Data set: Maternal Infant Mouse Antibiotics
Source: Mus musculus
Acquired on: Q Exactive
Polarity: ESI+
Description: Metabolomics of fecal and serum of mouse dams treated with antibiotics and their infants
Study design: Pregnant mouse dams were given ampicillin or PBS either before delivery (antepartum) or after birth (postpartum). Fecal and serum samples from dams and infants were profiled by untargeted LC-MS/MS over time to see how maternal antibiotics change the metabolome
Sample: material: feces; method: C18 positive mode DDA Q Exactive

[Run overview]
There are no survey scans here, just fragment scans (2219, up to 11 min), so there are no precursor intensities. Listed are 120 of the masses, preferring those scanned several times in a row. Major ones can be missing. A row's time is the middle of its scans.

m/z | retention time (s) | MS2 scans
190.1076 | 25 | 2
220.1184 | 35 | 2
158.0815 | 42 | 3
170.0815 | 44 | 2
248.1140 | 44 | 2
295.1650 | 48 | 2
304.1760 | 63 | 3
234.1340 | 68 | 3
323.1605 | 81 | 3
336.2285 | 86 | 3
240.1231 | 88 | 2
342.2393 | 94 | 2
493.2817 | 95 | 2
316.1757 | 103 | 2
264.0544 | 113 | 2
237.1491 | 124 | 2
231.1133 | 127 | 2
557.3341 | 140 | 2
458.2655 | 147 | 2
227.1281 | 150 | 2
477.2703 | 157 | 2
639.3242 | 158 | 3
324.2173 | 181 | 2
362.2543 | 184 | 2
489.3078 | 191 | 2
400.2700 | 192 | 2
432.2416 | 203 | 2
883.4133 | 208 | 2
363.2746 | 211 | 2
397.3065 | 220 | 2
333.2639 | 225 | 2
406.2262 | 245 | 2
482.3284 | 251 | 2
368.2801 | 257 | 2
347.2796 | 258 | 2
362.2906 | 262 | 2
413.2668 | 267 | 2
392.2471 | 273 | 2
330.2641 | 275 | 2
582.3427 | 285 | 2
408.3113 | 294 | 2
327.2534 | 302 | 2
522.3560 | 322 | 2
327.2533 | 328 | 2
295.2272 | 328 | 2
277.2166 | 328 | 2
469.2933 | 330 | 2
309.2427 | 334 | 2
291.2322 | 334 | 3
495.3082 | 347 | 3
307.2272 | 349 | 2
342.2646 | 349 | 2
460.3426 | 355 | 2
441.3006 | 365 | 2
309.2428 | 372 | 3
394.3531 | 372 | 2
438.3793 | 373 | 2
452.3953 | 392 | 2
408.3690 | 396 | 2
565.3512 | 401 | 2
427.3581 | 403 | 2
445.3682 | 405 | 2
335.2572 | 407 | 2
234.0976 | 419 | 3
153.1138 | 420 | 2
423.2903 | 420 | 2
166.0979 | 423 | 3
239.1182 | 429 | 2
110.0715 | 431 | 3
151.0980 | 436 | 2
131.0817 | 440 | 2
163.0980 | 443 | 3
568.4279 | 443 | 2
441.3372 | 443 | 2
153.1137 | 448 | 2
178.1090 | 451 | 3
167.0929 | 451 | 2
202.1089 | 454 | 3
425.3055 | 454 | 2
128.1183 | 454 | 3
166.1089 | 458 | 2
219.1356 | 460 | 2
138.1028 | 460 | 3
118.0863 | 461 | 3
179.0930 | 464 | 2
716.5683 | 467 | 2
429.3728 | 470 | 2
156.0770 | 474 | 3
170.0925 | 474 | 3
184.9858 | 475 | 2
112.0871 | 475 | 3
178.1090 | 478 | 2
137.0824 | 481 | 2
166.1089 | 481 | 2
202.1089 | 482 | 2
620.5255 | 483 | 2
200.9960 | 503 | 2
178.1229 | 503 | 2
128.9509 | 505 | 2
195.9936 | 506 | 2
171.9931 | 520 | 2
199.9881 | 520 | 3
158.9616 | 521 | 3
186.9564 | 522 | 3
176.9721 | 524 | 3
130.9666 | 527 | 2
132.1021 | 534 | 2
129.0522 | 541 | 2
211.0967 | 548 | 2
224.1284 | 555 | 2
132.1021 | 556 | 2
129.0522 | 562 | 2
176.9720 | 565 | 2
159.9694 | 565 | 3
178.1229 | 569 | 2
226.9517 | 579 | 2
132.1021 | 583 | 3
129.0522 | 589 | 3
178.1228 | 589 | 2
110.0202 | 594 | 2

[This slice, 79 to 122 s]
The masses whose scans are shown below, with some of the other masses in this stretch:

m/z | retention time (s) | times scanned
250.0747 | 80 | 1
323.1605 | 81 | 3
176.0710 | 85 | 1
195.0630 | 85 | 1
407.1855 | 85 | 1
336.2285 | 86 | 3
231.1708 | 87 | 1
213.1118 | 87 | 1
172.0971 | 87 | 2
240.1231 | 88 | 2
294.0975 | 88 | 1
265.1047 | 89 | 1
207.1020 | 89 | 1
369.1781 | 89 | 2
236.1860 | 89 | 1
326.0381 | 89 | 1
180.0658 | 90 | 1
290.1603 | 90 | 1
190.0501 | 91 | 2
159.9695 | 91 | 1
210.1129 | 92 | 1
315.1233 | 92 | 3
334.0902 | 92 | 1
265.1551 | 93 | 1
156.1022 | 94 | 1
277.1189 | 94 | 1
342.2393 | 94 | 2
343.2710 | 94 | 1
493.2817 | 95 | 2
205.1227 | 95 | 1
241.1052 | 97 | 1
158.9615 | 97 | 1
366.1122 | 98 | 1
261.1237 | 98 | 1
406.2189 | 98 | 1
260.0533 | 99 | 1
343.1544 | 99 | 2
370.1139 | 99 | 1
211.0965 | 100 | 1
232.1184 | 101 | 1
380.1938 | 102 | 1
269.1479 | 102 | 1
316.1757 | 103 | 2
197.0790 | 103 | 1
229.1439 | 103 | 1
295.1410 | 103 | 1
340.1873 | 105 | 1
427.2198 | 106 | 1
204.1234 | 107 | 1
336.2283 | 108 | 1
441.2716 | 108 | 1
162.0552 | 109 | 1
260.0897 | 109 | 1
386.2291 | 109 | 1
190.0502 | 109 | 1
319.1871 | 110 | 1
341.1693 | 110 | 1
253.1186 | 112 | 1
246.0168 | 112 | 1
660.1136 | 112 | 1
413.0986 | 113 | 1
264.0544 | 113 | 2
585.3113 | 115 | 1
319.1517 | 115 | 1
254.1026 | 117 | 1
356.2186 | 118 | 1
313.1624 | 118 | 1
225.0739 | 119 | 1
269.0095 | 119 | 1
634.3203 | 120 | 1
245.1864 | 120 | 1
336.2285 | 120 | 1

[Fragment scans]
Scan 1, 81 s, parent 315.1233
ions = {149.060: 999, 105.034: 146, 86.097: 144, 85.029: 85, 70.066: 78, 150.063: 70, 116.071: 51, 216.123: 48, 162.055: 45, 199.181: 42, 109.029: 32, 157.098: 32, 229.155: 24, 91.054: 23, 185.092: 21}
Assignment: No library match. Formula: undetermined. Small ions: 116.071 C5H10NO2+, 86.097 C5H12N+, 85.029 C4H5O2+, 70.066 C4H8N+.

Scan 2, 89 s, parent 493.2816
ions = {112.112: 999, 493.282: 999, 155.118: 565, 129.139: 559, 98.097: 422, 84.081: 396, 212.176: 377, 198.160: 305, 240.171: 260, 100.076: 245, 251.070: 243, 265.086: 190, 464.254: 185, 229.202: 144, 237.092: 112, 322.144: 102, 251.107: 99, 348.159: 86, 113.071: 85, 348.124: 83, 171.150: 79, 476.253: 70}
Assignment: [M+H]+ of C28H36N4O4; a weak lead is O=C1C2c3cc(ccc3OC2c2ccc(O)cc2)C2CC(O)=NCCCN1CCCCNCCCN2 or something close to it. Confidence 0.52.
Fragment ions:
  493.282: C28H37N4O4+ (precursor)
  464.254: C27H34N3O4+ (loss of CH3N)
  348.159: C22H22NO3+ (loss of C6H15N3O)
  348.124: C21H18NO4+ (loss of C7H19N3)
  322.144: C20H20NO3+ (loss of C8H17N3O)
  265.086: C17H13O3+
  251.107: C17H15O2+
  251.070: C16H11O3+
  240.171: C12H22N3O2+
  237.092: C16H13O2+
  229.202: C11H25N4O+
  212.176: C11H22N3O+
  198.160: C10H20N3O+
  171.150: C9H19N2O+
  155.118: C8H15N2O+
  129.139: C7H17N2+
  113.071: C5H9N2O+
  112.112: C7H14N+
  100.076: C5H10NO+
  98.097: C6H12N+
  84.081: C5H10N+
Possible structures for C28H36N4O4 [M+H]+ (probability):
  0.42 O=C1C2c3cc(ccc3OC2c2ccc(O)cc2)C2CC(O)=NCCCN1CCCCNCCCN2
  0.13 O=C1CC2NCCCNCCCCN(CCCN1)C(=O)C1c3c(cccc32)OC1c1ccc(O)cc1
  0.06 O=C1CC2NCCCNCCCCN(CCCN1)C(=O)C=Cc1ccc(O)c(c1)Oc1ccc2cc1
  0.39 not listed

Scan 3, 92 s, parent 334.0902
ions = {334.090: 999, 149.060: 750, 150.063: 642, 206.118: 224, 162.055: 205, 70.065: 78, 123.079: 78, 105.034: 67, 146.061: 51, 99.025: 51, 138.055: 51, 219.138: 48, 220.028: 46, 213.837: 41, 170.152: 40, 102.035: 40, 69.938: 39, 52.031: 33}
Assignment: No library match. Formula: undetermined. Small ions: 138.055 C7H8NO2+, 70.065 C4H8N+.

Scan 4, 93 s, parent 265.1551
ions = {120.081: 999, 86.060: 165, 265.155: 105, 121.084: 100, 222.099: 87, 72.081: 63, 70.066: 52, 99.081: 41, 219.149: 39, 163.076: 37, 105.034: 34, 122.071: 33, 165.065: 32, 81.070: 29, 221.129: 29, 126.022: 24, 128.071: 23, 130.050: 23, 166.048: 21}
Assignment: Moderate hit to Phenylalanylvaline, CC(C)C(NC(=O)C(N)Cc1ccccc1)C(=O)O; C14H20N2O3 as [M+H]+. The formula is firmer than the structure.
Fragment ions:
  265.155: C14H21N2O3+ (precursor)
  219.149: C13H19N2O+ (loss of CH2O2)
  120.081: C8H10N+ (loss of C6H11NO3)
  72.081: C4H10N+ (loss of C10H11NO3)
  70.066: C4H8N+ (loss of C10H13NO3)

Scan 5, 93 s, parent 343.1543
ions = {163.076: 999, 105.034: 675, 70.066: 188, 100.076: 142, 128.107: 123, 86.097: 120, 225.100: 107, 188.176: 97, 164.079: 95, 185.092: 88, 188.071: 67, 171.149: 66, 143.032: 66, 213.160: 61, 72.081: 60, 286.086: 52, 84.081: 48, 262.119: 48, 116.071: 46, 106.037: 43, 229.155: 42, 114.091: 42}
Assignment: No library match. Formula: undetermined. Small ions: 171.149 C9H19N2O+, 128.107 C7H14NO+, 100.076 C5H10NO+, 86.097 C5H12N+, 72.081 C4H10N+, 70.066 C4H8N+. Commonly read as 70.066 (proline immonium), though other structures fit.

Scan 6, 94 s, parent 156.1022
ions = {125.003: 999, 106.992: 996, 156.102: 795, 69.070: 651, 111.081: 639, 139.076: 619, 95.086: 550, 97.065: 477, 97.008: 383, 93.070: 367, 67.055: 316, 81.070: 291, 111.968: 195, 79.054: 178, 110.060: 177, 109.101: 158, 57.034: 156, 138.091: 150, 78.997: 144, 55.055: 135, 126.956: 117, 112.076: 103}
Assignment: C8H14NO2+; most likely C8H13NO2 as [M+H]+. No structure assigned. Confidence 0.78.
Fragment ions:
  156.102: C8H14NO2+ (precursor)
  139.076: C8H11O2+ (loss of NH3)
  138.091: C8H12NO+ (loss of H2O)
  112.076: C6H10NO+ (loss of C2H4O)
  111.081: C7H11O+ (loss of CH3NO)
  110.060: C6H8NO+ (loss of C2H6O)
  97.065: C6H9O+ (loss of C2H5NO)
  95.086: C7H11+ (loss of CH3NO2)
  93.070: C7H9+ (loss of CH5NO2)
  81.070: C6H9+ (loss of C2H5NO2)
  79.054: C6H7+ (loss of C2H7NO2)
  69.070: C5H9+ (loss of C3H5NO2)
  67.055: C5H7+ (loss of C3H7NO2)
  57.034: C3H5O+ (loss of C5H9NO)
  55.055: C4H7+ (loss of C4H7NO2)

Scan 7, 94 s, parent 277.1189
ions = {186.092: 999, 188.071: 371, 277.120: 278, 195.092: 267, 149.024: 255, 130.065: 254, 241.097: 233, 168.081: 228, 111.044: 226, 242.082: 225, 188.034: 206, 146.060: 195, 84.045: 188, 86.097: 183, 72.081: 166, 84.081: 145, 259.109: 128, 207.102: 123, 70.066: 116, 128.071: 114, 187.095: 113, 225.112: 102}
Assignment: Best ion formula, uncertain: C14H17N2O4+. Confidence 0.55.
Fragment ions:
  277.120: C14H17N2O4+ (precursor)
  259.109: C14H15N2O3+ (loss of H2O)
  242.082: C14H12NO3+ (loss of H2O + NH3)
  241.097: C14H13N2O2+ (loss of 2 H2O)
  207.102: C12H15O3+ (loss of C2H2N2O)
  195.092: C13H11N2+
  188.071: C11H10NO2+ (loss of C3H7NO2)
  188.034: C10H6NO3+ (loss of C4H11NO)
  186.092: C12H12NO+ (loss of C2H5NO3)
  168.081: C12H10N+ (loss of C2H7NO4)
  149.024: C8H5O3+ (loss of C6H12N2O)
  146.060: C9H8NO+ (loss of C5H9NO3)
  130.065: C9H8N+ (loss of C5H9NO4)
  128.071: C6H10NO2+ (loss of C8H7NO2)
  111.044: C6H7O2+ (loss of C8H10N2O2)
  86.097: C5H12N+ (loss of C9H5NO4)
  84.081: C5H10N+ (loss of C9H7NO4)
  84.045: C4H6NO+ (loss of C10H11NO3)
  72.081: C4H10N+
  70.066: C4H8N+

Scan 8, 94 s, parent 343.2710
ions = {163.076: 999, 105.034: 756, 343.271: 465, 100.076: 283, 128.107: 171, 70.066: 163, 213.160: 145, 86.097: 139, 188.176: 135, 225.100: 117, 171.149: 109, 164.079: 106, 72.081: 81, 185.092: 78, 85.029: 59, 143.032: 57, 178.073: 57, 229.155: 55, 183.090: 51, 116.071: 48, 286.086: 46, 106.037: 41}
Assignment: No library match. Tentative formulas, best first: C17H35N4O3+, score 0.34. Small ions: 171.149 C9H19N2O+, 128.107 C7H14NO+, 100.076 C5H10NO+, 86.097 C5H12N+, 85.029 C4H5O2+, 72.081 C4H10N+, 70.066 C4H8N+. Commonly read as 70.066 (proline immonium), though other structures fit.

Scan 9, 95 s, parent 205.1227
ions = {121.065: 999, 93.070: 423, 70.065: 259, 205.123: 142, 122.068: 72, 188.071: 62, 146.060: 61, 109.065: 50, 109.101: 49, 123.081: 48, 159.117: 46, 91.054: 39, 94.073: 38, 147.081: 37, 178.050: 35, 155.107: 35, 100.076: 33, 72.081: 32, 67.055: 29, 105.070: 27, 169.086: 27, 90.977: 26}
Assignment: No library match. Formula: undetermined. Small ions: 121.065 C8H9O+, 109.065 C7H9O+, 93.070 C7H9+, 70.065 C4H8N+. Commonly read as 70.065 (proline immonium), though other structures fit.

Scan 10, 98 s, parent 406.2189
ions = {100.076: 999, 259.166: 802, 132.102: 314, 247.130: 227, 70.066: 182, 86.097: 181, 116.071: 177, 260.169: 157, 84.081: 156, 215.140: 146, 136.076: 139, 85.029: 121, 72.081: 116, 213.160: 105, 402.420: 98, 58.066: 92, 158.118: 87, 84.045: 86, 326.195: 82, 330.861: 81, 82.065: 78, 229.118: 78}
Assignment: C17H32N3O8+; most likely C17H31N3O8 as [M+H]+. No structure assigned. Confidence 0.87.
Fragment ions:
  259.166: C12H23N2O4+ (loss of C5H9NO4)
  247.130: C10H19N2O5+ (loss of C7H13NO3)
  229.118: C10H17N2O4+ (loss of C7H15NO4)
  215.140: C10H19N2O3+ (loss of C7H13NO5)
  213.160: C11H21N2O2+ (loss of C6H11NO6)
  158.118: C8H16NO2+
  136.076: C8H10NO+
  132.102: C6H14NO2+
  116.071: C5H10NO2+
  100.076: C5H10NO+
  86.097: C5H12N+
  85.029: C4H5O2+
  84.081: C5H10N+
  84.045: C4H6NO+
  82.065: C5H8N+
  72.081: C4H10N+
  70.066: C4H8N+
  58.066: C3H8N+

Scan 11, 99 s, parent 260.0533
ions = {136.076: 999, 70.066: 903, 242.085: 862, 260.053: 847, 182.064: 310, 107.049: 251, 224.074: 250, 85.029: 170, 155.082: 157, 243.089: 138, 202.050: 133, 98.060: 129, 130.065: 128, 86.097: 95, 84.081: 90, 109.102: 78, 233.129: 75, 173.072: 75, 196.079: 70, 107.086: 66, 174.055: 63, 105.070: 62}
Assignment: C11H11NNaO5+; most likely C11H11NO5 as [M+Na]+. No structure assigned. This ion alone may not settle the call. Confidence 0.91.
Fragment ions:
  260.053: C11H11NNaO5+ (precursor)
  202.050: C11H8NO3+
  174.055: C10H8NO2+ (loss of CH3NaO3)
  136.076: C8H10NO+ (loss of C3HNaO4)
  130.065: C9H8N+ (loss of C2H3NaO5)
  107.086: C8H11+ (loss of C3NNaO5)
  107.049: C7H7O+ (loss of C4H4NNaO4)
  105.070: C8H9+ (loss of C3H2NNaO5)
  98.060: C5H8NO+ (loss of C6H3NaO4)
  85.029: C4H5O2+ (loss of C7H6NNaO3)
  70.066: C4H8N+ (loss of C7H3NaO5)

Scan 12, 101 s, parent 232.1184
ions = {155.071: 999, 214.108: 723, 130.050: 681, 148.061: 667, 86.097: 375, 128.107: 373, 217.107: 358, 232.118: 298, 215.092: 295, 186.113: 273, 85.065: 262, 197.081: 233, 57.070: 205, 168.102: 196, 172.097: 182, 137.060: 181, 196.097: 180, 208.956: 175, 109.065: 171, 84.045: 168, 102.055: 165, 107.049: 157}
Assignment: C10H18NO5+; most likely C10H17NO5 as [M+H]+. No structure assigned. Confidence 0.98.
Fragment ions:
  232.118: C10H18NO5+ (precursor)
  215.092: C10H15O5+ (loss of NH3)
  214.108: C10H16NO4+ (loss of H2O)
  197.081: C10H13O4+ (loss of H2O + NH3)
  196.097: C10H14NO3+ (loss of 2 H2O)
  186.113: C9H16NO3+ (loss of CH2O2)
  172.097: C8H14NO3+ (loss of C2H4O2)
  168.102: C9H14NO2+ (loss of CH2O2 + H2O)
  155.071: C8H11O3+ (loss of C2H7NO2)
  148.061: C5H10NO4+ (loss of C5H8O)
  137.060: C8H9O2+
  130.050: C5H8NO3+ (loss of C5H10O2)
  128.107: C7H14NO+ (loss of C3H4O4)
  109.065: C7H9O+ (loss of C3H9NO4)
  107.049: C7H7O+
  102.055: C4H8NO2+ (loss of C6H10O3)
  86.097: C5H12N+ (loss of C5H6O5)
  85.065: C5H9O+ (loss of C5H9NO4)
  84.045: C4H6NO+ (loss of C6H12O4)
  57.070: C4H9+ (loss of C6H9NO5)
Possible structures for C10H17NO5 [M+H]+ (probability):
  0.11 CC(C)CC(=O)NC(CCC(=O)O)C(=O)O
  0.89 not listed

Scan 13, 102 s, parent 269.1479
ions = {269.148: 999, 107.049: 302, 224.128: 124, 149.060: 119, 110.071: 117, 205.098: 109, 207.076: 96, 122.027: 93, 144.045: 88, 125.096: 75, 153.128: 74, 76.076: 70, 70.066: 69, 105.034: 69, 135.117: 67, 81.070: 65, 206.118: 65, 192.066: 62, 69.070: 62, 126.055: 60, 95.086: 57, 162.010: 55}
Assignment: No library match. Formula: undetermined. Precursor loses CH3NO to 224.128. Small ions: 135.117 C10H15+, 126.055 C6H8NO2+, 125.096 C8H13O+, 110.071 C5H8N3+, 107.049 C7H7O+, 95.086 C7H11+, 81.070 C6H9+, 76.076 C3H10NO+, 70.066 C4H8N+, 69.070 C5H9+. Commonly read as 110.071 (histidine immonium), 70.066 (proline immonium), though other structures fit.

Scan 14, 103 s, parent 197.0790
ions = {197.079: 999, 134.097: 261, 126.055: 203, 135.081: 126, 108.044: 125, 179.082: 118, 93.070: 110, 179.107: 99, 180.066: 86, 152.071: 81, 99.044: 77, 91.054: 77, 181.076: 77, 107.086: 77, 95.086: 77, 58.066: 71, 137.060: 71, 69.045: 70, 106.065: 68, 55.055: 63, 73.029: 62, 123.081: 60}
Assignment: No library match. Formula: undetermined. Small ions: 152.071 C8H10NO2+, 126.055 C6H8NO2+, 123.081 C8H11O+, 107.086 C8H11+, 106.065 C7H8N+, 99.044 C5H7O2+, 95.086 C7H11+, 73.029 C3H5O2+, 69.045 C3H5N2+, 55.055 C4H7+.

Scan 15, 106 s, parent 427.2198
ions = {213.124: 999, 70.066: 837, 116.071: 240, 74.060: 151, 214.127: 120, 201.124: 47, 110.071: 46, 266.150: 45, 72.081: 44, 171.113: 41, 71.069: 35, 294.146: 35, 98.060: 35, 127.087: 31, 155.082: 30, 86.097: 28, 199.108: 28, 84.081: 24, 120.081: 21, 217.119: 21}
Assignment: C19H31N4O7+; most likely C19H30N4O7 as [M+H]+. No structure assigned. Confidence 0.96.
Fragment ions:
  266.150: C13H20N3O3+ (loss of C6H11NO4)
  213.124: C10H17N2O3+
  201.124: C9H17N2O3+
  171.113: C8H15N2O2+
  116.071: C5H10NO2+
  110.071: C5H8N3+
  74.060: C3H8NO+
  72.081: C4H10N+
  70.066: C4H8N+
Possible structures for C19H30N4O7 [M+H]+ (probability):
  0.20 CC(=O)NC(C)C(=O)NC(C(=O)N1CCCC1C(=O)N1CCCC1C(=O)O)C(C)O (in silico)
  0.80 not listed

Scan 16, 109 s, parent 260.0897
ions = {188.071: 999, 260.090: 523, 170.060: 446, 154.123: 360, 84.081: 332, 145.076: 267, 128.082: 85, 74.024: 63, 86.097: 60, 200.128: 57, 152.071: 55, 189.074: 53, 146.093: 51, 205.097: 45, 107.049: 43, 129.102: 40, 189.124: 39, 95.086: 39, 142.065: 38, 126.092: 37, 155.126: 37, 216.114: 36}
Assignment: C12H15NNaO4+; most likely C12H15NO4 as [M+Na]+. No structure assigned. This ion alone may not settle the call. Confidence 0.91.
Fragment ions:
  260.090: C12H15NNaO4+ (precursor)
  188.071: C11H10NO2+
  170.060: C11H8NO+
  152.071: C8H10NO2+ (loss of C4H5NaO2)
  107.049: C7H7O+ (loss of C5H8NNaO3)
  86.097: C5H12N+ (loss of C7H3NaO4)
  84.081: C5H10N+ (loss of C7H5NaO4)
  74.024: C2H4NO2+ (loss of C10H11NaO2)

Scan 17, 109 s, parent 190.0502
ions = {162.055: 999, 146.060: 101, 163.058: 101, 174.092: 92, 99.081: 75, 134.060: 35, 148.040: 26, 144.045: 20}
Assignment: Ion formula C10H8NO3+; adduct and structure open. Confidence 1.00.
Fragment ions:
  162.055: C9H8NO2+ (loss of CO)
  146.060: C9H8NO+ (loss of CO2)

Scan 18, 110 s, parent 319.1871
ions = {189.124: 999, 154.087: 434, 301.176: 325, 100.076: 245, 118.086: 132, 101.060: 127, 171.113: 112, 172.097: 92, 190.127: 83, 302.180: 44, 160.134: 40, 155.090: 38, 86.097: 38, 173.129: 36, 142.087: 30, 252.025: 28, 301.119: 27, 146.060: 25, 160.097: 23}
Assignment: C14H27N2O6+; most likely C14H26N2O6 as [M+H]+. No structure assigned. Confidence 0.97.
Fragment ions:
  301.176: C14H25N2O5+ (loss of H2O)
  189.124: C8H17N2O3+ (loss of C6H10O3)
  172.097: C8H14NO3+ (loss of C6H13NO3)
  171.113: C8H15N2O2+ (loss of C6H12O4)
  160.134: C8H18NO2+ (loss of C6H9NO4)
  154.087: C8H12NO2+ (loss of C6H15NO4)
  118.086: C5H12NO2+
  101.060: C5H9O2+
  100.076: C5H10NO+
Possible structures for C14H26N2O6 [M+H]+ (probability):
  0.11 CC(C)(CO)C(O)C(=O)NCCC(=O)NCCCCC(=O)O (in silico)
  0.89 not listed

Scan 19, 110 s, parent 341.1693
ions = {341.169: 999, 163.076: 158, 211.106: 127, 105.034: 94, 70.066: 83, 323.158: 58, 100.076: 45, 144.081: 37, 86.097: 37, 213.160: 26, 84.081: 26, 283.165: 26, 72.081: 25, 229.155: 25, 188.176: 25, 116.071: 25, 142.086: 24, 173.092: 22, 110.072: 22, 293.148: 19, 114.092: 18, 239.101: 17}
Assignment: Elutes with scan 18, and the two masses fit one molecule, C14H26N2O6, as [M+H]+ there and [M+Na]+ here. The ion is then C14H26N2NaO6+.
Fragment ions:
  341.169: C14H26N2NaO6+ (precursor)
  323.158: C14H24N2NaO5+ (loss of H2O)
  293.148: C13H22N2NaO4+ (loss of CH4O2)
  283.165: C14H23N2O4+
  239.101: C9H16N2NaO4+ (loss of C5H10O2)
  229.155: C11H21N2O3+ (loss of C3H5NaO3)
  213.160: C11H21N2O2+ (loss of C3H5NaO4)
  211.106: C8H16N2NaO3+ (loss of C6H10O3)
  173.092: C7H13N2O3+ (loss of C7H13NaO3)
  163.076: C10H11O2+
  144.081: C10H10N+
  142.086: C7H12NO2+ (loss of C7H14NNaO4)
  116.071: C5H10NO2+
  114.092: C6H12NO+
  105.034: C7H5O+
  100.076: C5H10NO+
  86.097: C5H12N+
  84.081: C5H10N+
  72.081: C4H10N+
  70.066: C4H8N+

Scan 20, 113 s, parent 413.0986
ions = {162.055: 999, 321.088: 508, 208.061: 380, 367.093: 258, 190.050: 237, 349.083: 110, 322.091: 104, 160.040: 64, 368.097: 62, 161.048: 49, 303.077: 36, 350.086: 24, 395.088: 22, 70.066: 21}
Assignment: Best ion formula, uncertain: C20H17N2O8+. Confidence 0.65.
Fragment ions:
  367.093: C19H15N2O6+ (loss of CH2O2)
  349.083: C19H13N2O5+ (loss of CH2O2 + H2O)
  321.088: C18H13N2O4+ (loss of C2H4O4)
  208.061: C10H10NO4+
  190.050: C10H8NO3+
  162.055: C9H8NO2+
  160.040: C9H6NO2+

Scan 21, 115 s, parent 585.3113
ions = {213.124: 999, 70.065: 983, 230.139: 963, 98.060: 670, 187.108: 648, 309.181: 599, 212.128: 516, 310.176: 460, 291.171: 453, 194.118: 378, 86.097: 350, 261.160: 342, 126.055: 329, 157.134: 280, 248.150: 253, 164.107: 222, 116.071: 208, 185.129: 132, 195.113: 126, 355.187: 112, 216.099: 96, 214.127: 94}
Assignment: C27H45N4O10+; most likely C27H44N4O10 as [M+H]+. No structure assigned. Confidence 0.92.
Fragment ions:
  355.187: C17H27N2O6+
  310.176: C15H24N3O4+
  309.181: C16H25N2O4+
  291.171: C16H23N2O3+
  261.160: C15H21N2O2+
  248.150: C11H22NO5+
  230.139: C11H20NO4+
  216.099: C8H14N3O4+
  213.124: C10H17N2O3+
  212.128: C11H18NO3+
  195.113: C10H15N2O2+
  194.118: C11H16NO2+
  187.108: C8H15N2O3+
  185.129: C9H17N2O2+
  164.107: C10H14NO+
  157.134: C8H17N2O+
  126.055: C6H8NO2+
  116.071: C5H10NO2+
  98.060: C5H8NO+
  86.097: C5H12N+
  70.065: C4H8N+
Possible structures for C27H44N4O10 [M+H]+ (probability):
  0.12 CC(C)CC(NCC(=O)C(O)C(O)C(O)CO)C(=O)N1CCCC1C(=O)N1CCCC1C(=O)N1CCCC1C(=O)O (in silico)
  0.05 CCC(C)C(NCC(=O)C(O)C(O)C(O)CO)C(=O)N1CCCC1C(=O)N1CCCC1C(=O)N1CCCC1C(=O)O (in silico)
  0.83 not listed

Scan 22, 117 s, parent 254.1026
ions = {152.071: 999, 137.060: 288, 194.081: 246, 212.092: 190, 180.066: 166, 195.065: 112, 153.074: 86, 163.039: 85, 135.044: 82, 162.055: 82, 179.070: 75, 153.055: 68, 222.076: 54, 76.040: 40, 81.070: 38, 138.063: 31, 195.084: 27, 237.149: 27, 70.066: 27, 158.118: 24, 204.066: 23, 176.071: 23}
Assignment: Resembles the [M+H]+ spectrum of N-Acetyl-3-hydroxy-L-tyrosine (CC(=O)NC(Cc1ccc(O)c(O)c1)C(=O)O, m/z 240.0866); the precursor differs by +CH2. (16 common, 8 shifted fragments) Formula C12H15NO5, [M+H]+. Reads as one more CH2 (methylated form or homolog). The formula is firmer than the structure.
Fragment ions:
  222.076: C11H12NO4+ (loss of CH4O)
  212.092: C10H14NO4+ (loss of C2H2O)
  204.066: C11H10NO3+
  195.065: C10H11O4+ (loss of C2H5NO)
  194.081: C10H12NO3+ (loss of C2H4O2)
  180.066: C9H10NO3+ (loss of C3H6O2)
  179.070: C10H11O3+ (loss of C2H5NO2)
  176.071: C10H10NO2+ (loss of C2H6O3)
  163.039: C9H7O3+ (loss of C3H9NO2)
  162.055: C9H8NO2+ (loss of C3H8O3)
  153.055: C8H9O3+ (loss of C4H7NO2)
  152.071: C8H10NO2+ (loss of C4H6O3)
  137.060: C8H9O2+ (loss of C4H7NO3)
  135.044: C8H7O2+ (loss of C4H9NO3)
  76.040: C2H6NO2+ (loss of C10H10O3)
  70.066: C4H8N+ (loss of C8H8O5)

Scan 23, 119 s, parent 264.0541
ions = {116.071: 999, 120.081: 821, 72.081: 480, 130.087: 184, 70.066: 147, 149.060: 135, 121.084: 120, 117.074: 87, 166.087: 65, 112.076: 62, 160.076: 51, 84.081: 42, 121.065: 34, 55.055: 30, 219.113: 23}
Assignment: Ion formula C9H14NO6S+; adduct and structure open. This ion alone may not settle the call. Confidence 0.94.
Fragment ions:
  166.087: C9H12NO2+ (loss of H2O4S)

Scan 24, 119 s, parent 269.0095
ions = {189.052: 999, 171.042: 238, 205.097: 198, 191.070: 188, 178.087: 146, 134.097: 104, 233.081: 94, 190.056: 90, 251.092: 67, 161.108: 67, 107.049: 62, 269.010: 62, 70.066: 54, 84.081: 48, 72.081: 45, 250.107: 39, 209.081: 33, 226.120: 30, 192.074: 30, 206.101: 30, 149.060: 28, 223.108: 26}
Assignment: C9H10NaO6S+; most likely C9H10O6S as [M+Na]+. No structure assigned. Confidence 0.93.
Fragment ions:
  269.010: C9H10NaO6S+ (precursor)
  189.052: C9H10NaO3+ (loss of SO3)
  171.042: C9H8NaO2+ (loss of H2O4S)
  107.049: C7H7O+ (loss of C2H3NaO5S)

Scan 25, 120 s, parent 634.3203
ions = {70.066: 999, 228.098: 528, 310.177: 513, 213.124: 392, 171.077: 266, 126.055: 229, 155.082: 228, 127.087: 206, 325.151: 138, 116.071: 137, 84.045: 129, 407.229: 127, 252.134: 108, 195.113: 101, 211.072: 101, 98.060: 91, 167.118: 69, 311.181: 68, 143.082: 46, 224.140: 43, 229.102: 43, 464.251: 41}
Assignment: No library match. Tentative formulas, best first: C29H44N7O9+, score 0.14. Small ions: 171.077 C7H11N2O3+, 167.118 C9H15N2O+, 155.082 C7H11N2O2+, 127.087 C6H11N2O+, 126.055 C6H8NO2+, 116.071 C5H10NO2+, 98.060 C5H8NO+, 84.045 C4H6NO+, 70.066 C4H8N+. Commonly read as 70.066 (proline immonium), though other structures fit.

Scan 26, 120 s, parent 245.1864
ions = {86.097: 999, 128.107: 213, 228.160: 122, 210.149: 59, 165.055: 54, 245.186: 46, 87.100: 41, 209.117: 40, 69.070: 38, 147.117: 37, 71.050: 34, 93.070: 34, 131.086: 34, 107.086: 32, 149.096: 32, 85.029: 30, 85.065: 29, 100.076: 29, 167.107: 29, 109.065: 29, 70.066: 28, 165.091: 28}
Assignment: Ion formula C12H25N2O3+; adduct and structure open. Confidence 0.96.
Fragment ions:
  245.186: C12H25N2O3+ (precursor)
  228.160: C12H22NO3+ (loss of NH3)
  210.149: C12H20NO2+ (loss of H2O + NH3)
  128.107: C7H14NO+ (loss of C5H11NO2)
  86.097: C5H12N+ (loss of C7H13NO3)

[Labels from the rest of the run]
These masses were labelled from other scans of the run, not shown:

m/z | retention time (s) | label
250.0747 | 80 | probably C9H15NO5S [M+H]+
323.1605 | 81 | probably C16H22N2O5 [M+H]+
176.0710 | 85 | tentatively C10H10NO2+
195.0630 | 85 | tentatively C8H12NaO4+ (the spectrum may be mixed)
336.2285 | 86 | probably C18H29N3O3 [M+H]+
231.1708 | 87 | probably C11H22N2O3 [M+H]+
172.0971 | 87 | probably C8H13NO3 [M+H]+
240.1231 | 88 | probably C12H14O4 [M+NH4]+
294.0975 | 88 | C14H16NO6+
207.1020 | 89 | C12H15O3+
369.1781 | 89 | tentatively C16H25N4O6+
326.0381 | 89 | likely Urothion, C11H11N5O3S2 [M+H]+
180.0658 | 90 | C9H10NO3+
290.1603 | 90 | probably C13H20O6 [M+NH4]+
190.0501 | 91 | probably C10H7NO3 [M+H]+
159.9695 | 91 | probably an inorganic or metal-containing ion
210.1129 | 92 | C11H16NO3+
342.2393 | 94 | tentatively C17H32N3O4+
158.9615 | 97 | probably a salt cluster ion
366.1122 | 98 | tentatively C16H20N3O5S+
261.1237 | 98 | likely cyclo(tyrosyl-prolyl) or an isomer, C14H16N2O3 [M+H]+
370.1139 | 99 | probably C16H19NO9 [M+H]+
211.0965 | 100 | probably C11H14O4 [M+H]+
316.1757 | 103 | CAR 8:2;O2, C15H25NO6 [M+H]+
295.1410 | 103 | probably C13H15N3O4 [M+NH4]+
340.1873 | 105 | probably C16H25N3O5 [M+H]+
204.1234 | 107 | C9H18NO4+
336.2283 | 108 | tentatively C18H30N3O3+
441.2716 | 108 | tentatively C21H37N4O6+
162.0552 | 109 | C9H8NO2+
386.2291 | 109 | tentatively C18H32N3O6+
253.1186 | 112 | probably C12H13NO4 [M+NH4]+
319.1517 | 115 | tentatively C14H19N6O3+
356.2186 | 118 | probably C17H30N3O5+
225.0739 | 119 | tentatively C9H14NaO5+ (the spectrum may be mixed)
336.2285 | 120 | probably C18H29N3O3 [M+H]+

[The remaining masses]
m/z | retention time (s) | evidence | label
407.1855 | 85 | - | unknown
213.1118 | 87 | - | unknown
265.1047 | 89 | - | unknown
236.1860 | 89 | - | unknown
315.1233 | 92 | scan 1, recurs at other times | unknown (perhaps background, or a peak's tail)
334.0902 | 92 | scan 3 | unknown
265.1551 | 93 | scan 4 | tentatively Phenylalanylvaline or an isomer, C14H20N2O3 [M+H]+
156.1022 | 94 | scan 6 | probably C8H13NO2 [M+H]+
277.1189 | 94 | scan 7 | tentatively C14H17N2O4+
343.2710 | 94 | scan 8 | unknown
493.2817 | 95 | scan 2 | tentatively O=C1C2c3cc(ccc3OC2c2ccc(O)cc2)C2CC(O)=NCCCN1CCCCNCCCN2 or an isomer, C28H36N4O4 [M+H]+
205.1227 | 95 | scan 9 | unknown
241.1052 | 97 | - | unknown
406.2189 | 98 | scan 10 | probably C17H31N3O8 [M+H]+
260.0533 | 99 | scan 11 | probably C11H11NO5 [M+Na]+
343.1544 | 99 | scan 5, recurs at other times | unknown (perhaps background, or a peak's tail)
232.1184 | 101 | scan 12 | probably C10H17NO5 [M+H]+
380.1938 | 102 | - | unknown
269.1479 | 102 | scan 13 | unknown
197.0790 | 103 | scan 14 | unknown
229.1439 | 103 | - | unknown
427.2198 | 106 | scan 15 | probably C19H30N4O7 [M+H]+
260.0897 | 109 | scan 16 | probably C12H15NO4 [M+Na]+
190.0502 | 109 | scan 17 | C10H8NO3+
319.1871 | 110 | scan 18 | probably C14H26N2O6 [M+H]+
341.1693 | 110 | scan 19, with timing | probably [M+Na]+ of the molecule that gives 319.1871 (C14H26N2O6)
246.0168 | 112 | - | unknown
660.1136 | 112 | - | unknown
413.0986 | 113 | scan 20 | tentatively C20H17N2O8+
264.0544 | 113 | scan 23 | probably C9H14NO6S+
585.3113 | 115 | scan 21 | probably C27H44N4O10 [M+H]+
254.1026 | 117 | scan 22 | probably C12H15NO5 [M+H]+
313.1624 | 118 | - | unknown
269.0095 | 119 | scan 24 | probably C9H10O6S [M+Na]+
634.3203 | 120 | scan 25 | unknown
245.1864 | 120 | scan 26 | C12H25N2O3+

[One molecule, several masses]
- At 110 s, 2 masses probably come from one molecule, C14H26N2O6: 319.1871 [M+H]+ and 341.1693 [M+Na]+.